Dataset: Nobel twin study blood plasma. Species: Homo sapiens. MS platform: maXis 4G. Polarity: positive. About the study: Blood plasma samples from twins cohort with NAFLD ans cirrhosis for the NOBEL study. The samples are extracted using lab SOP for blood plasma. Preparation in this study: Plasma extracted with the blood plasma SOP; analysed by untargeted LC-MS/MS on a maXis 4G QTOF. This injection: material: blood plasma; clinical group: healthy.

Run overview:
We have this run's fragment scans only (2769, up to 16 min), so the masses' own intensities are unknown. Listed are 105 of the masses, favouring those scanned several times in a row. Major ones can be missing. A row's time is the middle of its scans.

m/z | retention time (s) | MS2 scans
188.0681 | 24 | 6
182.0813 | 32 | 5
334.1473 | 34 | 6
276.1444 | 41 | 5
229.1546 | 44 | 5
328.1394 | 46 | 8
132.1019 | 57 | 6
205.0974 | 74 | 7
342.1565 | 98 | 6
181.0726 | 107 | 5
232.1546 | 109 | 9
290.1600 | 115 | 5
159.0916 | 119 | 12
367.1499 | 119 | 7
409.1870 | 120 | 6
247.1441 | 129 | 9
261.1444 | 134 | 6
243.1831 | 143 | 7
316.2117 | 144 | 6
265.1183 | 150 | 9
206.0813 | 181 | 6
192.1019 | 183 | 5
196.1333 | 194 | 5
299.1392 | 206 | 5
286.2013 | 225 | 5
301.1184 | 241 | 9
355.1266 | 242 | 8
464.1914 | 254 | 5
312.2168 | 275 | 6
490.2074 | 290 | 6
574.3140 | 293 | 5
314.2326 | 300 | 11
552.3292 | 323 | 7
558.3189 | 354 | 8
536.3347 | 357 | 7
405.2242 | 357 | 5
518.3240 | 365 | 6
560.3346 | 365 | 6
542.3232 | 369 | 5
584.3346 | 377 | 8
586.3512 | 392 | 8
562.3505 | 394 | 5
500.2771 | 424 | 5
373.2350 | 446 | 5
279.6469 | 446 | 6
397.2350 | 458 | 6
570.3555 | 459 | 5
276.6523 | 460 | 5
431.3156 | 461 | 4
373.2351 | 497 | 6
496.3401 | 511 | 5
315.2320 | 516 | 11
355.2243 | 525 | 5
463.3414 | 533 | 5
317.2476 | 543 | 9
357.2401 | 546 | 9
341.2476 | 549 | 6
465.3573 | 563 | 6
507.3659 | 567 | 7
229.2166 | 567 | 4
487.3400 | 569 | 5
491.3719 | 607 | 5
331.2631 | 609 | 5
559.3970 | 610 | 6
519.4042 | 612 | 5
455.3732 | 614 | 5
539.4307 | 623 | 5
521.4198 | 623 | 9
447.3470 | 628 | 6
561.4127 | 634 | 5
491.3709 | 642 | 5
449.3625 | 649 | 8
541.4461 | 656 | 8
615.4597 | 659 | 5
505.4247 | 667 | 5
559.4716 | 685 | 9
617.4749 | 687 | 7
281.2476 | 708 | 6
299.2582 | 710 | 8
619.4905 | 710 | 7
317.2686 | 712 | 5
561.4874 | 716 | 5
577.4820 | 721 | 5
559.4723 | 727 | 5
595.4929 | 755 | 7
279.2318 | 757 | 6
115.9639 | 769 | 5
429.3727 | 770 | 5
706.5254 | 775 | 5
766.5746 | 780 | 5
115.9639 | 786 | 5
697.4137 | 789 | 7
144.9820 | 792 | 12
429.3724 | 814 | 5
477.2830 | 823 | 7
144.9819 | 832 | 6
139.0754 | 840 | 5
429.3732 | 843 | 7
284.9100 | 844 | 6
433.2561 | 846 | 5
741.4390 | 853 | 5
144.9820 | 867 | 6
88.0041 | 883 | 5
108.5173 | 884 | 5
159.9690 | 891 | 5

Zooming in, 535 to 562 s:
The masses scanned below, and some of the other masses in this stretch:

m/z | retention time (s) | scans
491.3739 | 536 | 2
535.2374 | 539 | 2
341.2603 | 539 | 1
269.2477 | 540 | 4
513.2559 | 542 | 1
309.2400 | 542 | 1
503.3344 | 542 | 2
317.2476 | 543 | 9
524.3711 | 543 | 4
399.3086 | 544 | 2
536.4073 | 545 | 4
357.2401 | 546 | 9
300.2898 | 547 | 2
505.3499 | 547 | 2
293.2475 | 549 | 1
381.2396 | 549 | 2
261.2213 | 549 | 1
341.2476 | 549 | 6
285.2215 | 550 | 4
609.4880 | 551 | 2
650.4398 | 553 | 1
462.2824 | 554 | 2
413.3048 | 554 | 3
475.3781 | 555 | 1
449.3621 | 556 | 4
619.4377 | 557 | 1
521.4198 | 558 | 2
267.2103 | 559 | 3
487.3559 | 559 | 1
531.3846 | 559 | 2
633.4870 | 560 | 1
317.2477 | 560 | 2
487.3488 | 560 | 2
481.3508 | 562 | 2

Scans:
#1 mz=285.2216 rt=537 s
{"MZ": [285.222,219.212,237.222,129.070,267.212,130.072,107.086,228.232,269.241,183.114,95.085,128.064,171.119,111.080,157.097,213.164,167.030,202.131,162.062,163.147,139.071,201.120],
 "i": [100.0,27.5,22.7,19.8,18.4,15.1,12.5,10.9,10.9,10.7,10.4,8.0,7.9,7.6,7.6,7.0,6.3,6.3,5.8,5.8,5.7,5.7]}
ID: Best ion formula, uncertain: C20H29O+.

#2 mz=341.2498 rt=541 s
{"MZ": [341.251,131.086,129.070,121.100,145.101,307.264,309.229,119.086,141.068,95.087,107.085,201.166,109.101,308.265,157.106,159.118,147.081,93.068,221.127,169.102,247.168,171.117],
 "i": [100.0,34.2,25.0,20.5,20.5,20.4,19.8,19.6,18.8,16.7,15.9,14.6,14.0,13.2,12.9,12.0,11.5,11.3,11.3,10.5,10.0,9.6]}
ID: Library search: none. No confident formula. Fragments with one fitting formula: 131.086 C10H11+, 121.100 C9H13+, 119.086 C9H11+, 109.101 C8H13+.

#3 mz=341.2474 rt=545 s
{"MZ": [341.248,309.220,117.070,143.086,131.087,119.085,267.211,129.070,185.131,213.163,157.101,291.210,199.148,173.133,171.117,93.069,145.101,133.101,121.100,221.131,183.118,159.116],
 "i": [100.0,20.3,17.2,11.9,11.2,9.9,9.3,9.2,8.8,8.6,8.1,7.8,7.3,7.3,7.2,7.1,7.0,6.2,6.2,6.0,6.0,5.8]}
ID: Composition C23H33O2+; not identified further. Confidence 1.00.
Annotated peaks: m/z 341.248 C23H33O2+ precursor; m/z 309.220 C22H29O+; m/z 291.210 C22H27+; m/z 267.211 C20H27+; m/z 213.163 C16H21+; m/z 199.148 C15H19+; m/z 185.131 C14H17+; m/z 183.118 C14H15+; m/z 173.133 C13H17+; m/z 171.117 C13H15+; m/z 159.116 C12H15+; m/z 157.101 C12H13+; m/z 145.101 C11H13+; m/z 143.086 C11H11+; m/z 133.101 C10H13+; m/z 129.070 C10H9+; m/z 121.100 C9H13+; m/z 119.085 C9H11+; m/z 117.070 C9H9+; m/z 93.069 C7H9+

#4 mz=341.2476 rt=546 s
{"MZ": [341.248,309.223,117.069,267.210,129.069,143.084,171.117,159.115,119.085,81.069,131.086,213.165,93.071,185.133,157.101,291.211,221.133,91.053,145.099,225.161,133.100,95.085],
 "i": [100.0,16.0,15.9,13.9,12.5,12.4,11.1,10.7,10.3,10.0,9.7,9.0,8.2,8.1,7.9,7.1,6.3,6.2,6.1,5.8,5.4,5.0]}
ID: Composition C23H33O2+; not identified further. A better scan would help confirm this.

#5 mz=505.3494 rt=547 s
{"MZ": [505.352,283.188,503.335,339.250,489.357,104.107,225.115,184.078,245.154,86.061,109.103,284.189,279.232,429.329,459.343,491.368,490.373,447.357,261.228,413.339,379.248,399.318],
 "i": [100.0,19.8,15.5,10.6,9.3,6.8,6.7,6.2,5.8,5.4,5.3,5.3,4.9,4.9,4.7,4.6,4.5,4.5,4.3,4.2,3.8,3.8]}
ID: Best ion formula, uncertain: C28H50NaO6+.

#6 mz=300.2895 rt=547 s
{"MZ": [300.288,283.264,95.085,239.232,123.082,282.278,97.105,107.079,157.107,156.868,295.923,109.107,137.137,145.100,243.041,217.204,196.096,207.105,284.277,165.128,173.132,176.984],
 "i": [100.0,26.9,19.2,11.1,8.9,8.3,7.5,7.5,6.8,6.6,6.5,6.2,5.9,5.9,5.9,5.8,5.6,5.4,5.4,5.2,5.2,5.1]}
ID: Composition C18H38NO2+; not identified further.

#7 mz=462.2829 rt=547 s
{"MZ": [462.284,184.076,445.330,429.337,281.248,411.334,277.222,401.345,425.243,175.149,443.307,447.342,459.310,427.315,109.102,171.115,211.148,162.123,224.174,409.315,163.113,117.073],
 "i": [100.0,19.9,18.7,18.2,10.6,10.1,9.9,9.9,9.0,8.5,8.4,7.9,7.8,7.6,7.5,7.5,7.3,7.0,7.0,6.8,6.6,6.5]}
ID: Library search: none. No confident formula. Fragments with one fitting formula: 162.123 C6H16N3O2+.

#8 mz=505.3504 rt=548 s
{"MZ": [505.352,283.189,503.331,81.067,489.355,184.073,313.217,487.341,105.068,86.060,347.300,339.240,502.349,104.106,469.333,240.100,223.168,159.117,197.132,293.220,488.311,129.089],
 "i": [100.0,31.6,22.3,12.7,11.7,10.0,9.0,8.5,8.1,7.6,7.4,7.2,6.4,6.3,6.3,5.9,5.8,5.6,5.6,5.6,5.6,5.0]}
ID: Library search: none. No confident formula. Mass differences fit H2O to 487.341. Fragments with one fitting formula: 159.117 C12H15+, 86.060 C4H8NO+.

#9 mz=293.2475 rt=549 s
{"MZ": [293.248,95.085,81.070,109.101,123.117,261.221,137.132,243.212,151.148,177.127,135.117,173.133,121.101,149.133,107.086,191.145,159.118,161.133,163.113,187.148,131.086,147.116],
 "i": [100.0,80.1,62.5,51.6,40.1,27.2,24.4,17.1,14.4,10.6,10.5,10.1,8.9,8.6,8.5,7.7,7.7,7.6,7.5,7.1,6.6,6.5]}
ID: Tentatively the lipid FA 18:3 methyl ester (C19H32O2, [M+H]+). Confidence 0.53.
Annotated peaks: m/z 293.248 C19H33O2+ precursor; m/z 261.221 C18H29O+; m/z 177.127 C12H17O+; m/z 163.113 C11H15O+; m/z 161.133 C12H17+; m/z 159.118 C12H15+; m/z 151.148 C11H19+; m/z 149.133 C11H17+; m/z 147.116 C11H15+; m/z 137.132 C10H17+; m/z 135.117 C10H15+; m/z 131.086 C10H11+; m/z 123.117 C9H15+; m/z 121.101 C9H13+; m/z 109.101 C8H13+; m/z 107.086 C8H11+; m/z 95.085 C7H11+; m/z 81.070 C6H9+

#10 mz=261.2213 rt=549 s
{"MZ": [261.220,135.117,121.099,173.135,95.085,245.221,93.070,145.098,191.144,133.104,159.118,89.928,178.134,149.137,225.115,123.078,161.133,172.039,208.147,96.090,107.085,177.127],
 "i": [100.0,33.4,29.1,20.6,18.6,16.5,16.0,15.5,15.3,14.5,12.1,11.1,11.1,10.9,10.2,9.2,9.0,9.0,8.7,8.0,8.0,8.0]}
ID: Composition C18H29O+; not identified further.

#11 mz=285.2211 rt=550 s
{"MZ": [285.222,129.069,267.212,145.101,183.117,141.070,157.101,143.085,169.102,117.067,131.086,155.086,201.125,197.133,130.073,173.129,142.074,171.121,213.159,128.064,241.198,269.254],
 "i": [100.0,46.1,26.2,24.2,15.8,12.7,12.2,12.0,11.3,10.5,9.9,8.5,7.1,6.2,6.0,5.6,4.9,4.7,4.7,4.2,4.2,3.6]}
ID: Composition C20H29O+; not identified further. Confidence 1.00.
Annotated peaks: m/z 285.222 C20H29O+ precursor; m/z 197.133 C15H17+; m/z 183.117 C14H15+; m/z 169.102 C13H13+; m/z 157.101 C12H13+; m/z 155.086 C12H11+; m/z 145.101 C11H13+; m/z 143.085 C11H11+; m/z 141.070 C11H9+; m/z 131.086 C10H11+; m/z 129.069 C10H9+

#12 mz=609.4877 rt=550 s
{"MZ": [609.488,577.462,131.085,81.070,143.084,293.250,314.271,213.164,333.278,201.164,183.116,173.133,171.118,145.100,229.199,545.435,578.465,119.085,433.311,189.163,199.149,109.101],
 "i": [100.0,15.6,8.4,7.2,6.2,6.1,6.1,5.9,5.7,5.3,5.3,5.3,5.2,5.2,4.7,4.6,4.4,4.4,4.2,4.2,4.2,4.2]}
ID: Composition C40H65O4+; not identified further. Confidence 0.95.
Annotated peaks: m/z 609.488 C40H65O4+ precursor; m/z 577.462 C39H61O3+; m/z 545.435 C38H57O2+; m/z 333.278 C22H37O2+; m/z 213.164 C16H21+; m/z 201.164 C15H21+; m/z 199.149 C15H19+; m/z 189.163 C14H21+; m/z 173.133 C13H17+; m/z 145.100 C11H13+; m/z 131.085 C10H11+; m/z 119.085 C9H11+; m/z 109.101 C8H13+; m/z 81.070 C6H9+

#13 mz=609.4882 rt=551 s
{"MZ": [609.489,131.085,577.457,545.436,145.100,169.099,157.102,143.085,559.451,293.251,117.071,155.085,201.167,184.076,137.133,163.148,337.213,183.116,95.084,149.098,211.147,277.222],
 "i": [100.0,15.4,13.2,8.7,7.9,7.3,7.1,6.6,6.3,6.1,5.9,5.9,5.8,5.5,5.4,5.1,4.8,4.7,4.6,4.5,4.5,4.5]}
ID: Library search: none. No confident formula. Fragments with one fitting formula: 163.148 C12H19+, 155.085 C12H11+, 145.100 C11H13+, 143.085 C11H11+, 131.085 C10H11+.

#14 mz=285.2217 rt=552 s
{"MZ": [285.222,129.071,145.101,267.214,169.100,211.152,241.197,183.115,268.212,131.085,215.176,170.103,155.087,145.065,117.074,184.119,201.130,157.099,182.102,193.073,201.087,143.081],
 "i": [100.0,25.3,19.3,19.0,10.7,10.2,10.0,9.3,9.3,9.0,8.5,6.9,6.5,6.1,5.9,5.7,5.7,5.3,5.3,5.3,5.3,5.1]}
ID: Best ion formula, uncertain: C20H29O+.

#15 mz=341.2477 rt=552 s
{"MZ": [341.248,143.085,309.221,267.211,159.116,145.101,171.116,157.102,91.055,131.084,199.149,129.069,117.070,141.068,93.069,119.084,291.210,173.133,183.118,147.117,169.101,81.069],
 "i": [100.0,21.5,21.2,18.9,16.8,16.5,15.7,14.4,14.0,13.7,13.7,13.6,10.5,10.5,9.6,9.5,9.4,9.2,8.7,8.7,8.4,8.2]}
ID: Tentatively the lipid FA 22:6;O methyl ester (C23H34O3, [M+H-H2O]+). Confidence 0.57.
Annotated peaks: m/z 341.248 C23H33O2+ precursor; m/z 309.221 C22H29O+; m/z 291.210 C22H27+; m/z 267.211 C20H27+; m/z 183.118 C14H15+; m/z 173.133 C13H17+; m/z 171.116 C13H15+; m/z 169.101 C13H13+; m/z 159.116 C12H15+; m/z 157.102 C12H13+; m/z 147.117 C11H15+; m/z 145.101 C11H13+; m/z 143.085 C11H11+; m/z 129.069 C10H9+; m/z 117.070 C9H9+; m/z 93.069 C7H9+; m/z 91.055 C7H7+; m/z 81.069 C6H9+

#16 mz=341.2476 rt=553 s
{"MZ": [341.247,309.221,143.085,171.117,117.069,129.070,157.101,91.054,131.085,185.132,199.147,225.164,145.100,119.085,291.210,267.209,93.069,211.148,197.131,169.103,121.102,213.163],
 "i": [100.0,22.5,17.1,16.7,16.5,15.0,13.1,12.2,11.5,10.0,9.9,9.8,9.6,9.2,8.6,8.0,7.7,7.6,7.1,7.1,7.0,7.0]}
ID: Tentatively the lipid FA 22:6;O methyl ester (C23H34O3, [M+H-H2O]+). Confidence 0.57.
Annotated peaks: m/z 341.247 C23H33O2+ precursor; m/z 309.221 C22H29O+; m/z 291.210 C22H27+; m/z 225.164 C17H21+; m/z 213.163 C16H21+; m/z 211.148 C16H19+; m/z 199.147 C15H19+; m/z 185.132 C14H17+; m/z 171.117 C13H15+; m/z 157.101 C12H13+; m/z 145.100 C11H13+; m/z 143.085 C11H11+; m/z 131.085 C10H11+; m/z 129.070 C10H9+; m/z 121.102 C9H13+; m/z 119.085 C9H11+; m/z 117.069 C9H9+; m/z 93.069 C7H9+; m/z 91.054 C7H7+

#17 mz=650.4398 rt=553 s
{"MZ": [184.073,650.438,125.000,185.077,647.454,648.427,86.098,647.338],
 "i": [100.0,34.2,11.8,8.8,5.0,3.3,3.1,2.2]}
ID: Tentatively the lipid PC 25:1;O (C33H64NO9P, [M+H]+). Confidence 0.54.
Annotated peaks: m/z 650.438 C33H65NO9P+ precursor; m/z 184.073 C5H15NO4P+; m/z 125.000 C2H6O4P+

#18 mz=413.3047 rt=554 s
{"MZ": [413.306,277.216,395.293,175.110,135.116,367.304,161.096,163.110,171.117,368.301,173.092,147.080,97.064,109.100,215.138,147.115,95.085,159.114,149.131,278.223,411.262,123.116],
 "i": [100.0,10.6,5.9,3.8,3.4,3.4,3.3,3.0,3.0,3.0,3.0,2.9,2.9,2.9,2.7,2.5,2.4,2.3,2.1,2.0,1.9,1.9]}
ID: Composition C27H41O3+; not identified further.

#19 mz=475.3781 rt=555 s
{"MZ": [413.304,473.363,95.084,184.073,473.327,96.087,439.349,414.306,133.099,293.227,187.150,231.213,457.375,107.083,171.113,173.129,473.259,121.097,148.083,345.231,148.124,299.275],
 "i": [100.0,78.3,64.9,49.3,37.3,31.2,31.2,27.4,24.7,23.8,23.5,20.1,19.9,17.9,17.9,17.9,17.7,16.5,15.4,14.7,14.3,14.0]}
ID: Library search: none. No confident formula. Fragments with one fitting formula: 171.113 C8H15N2O2+, 121.097 C4H13N2O2+.

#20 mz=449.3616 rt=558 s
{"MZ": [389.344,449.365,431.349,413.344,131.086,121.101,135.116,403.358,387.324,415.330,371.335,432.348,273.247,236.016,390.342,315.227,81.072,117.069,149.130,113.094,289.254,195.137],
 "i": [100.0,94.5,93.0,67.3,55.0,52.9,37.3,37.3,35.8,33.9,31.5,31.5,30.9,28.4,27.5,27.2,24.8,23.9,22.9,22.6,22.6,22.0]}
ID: Best ion formula, uncertain: C28H49O4+.

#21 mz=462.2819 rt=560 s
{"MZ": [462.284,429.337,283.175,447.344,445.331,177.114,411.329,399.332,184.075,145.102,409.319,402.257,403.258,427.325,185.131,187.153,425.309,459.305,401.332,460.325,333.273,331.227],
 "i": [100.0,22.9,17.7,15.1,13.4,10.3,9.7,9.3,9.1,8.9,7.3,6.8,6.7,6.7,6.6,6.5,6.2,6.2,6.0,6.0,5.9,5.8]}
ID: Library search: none. No confident formula.

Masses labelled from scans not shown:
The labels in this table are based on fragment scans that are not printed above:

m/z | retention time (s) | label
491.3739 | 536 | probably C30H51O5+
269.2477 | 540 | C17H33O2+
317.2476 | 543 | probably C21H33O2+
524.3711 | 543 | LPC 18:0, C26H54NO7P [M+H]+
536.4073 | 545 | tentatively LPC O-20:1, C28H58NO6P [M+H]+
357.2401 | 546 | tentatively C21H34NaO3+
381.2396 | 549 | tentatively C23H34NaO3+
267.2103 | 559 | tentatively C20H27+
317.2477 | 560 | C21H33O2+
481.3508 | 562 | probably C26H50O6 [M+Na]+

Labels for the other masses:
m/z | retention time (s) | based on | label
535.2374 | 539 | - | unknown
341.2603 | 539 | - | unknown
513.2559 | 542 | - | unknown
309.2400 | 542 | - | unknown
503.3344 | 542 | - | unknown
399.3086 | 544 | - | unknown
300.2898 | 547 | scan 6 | probably C18H38NO2+
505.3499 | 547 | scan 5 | tentatively C28H50NaO6+
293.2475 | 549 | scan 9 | tentatively FA 18:3 methyl ester, C19H32O2 [M+H]+
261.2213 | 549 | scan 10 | probably C18H29O+
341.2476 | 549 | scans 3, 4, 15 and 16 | tentatively FA 22:6;O methyl ester, C23H34O3 [M+H-H2O]+
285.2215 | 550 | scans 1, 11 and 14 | tentatively C20H29O+
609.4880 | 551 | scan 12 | C40H65O4+
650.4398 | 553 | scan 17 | tentatively PC 25:1;O, C33H64NO9P [M+H]+
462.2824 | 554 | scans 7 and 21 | unknown
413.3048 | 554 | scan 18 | probably C27H41O3+
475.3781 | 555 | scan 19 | unknown
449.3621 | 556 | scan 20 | tentatively C28H49O4+
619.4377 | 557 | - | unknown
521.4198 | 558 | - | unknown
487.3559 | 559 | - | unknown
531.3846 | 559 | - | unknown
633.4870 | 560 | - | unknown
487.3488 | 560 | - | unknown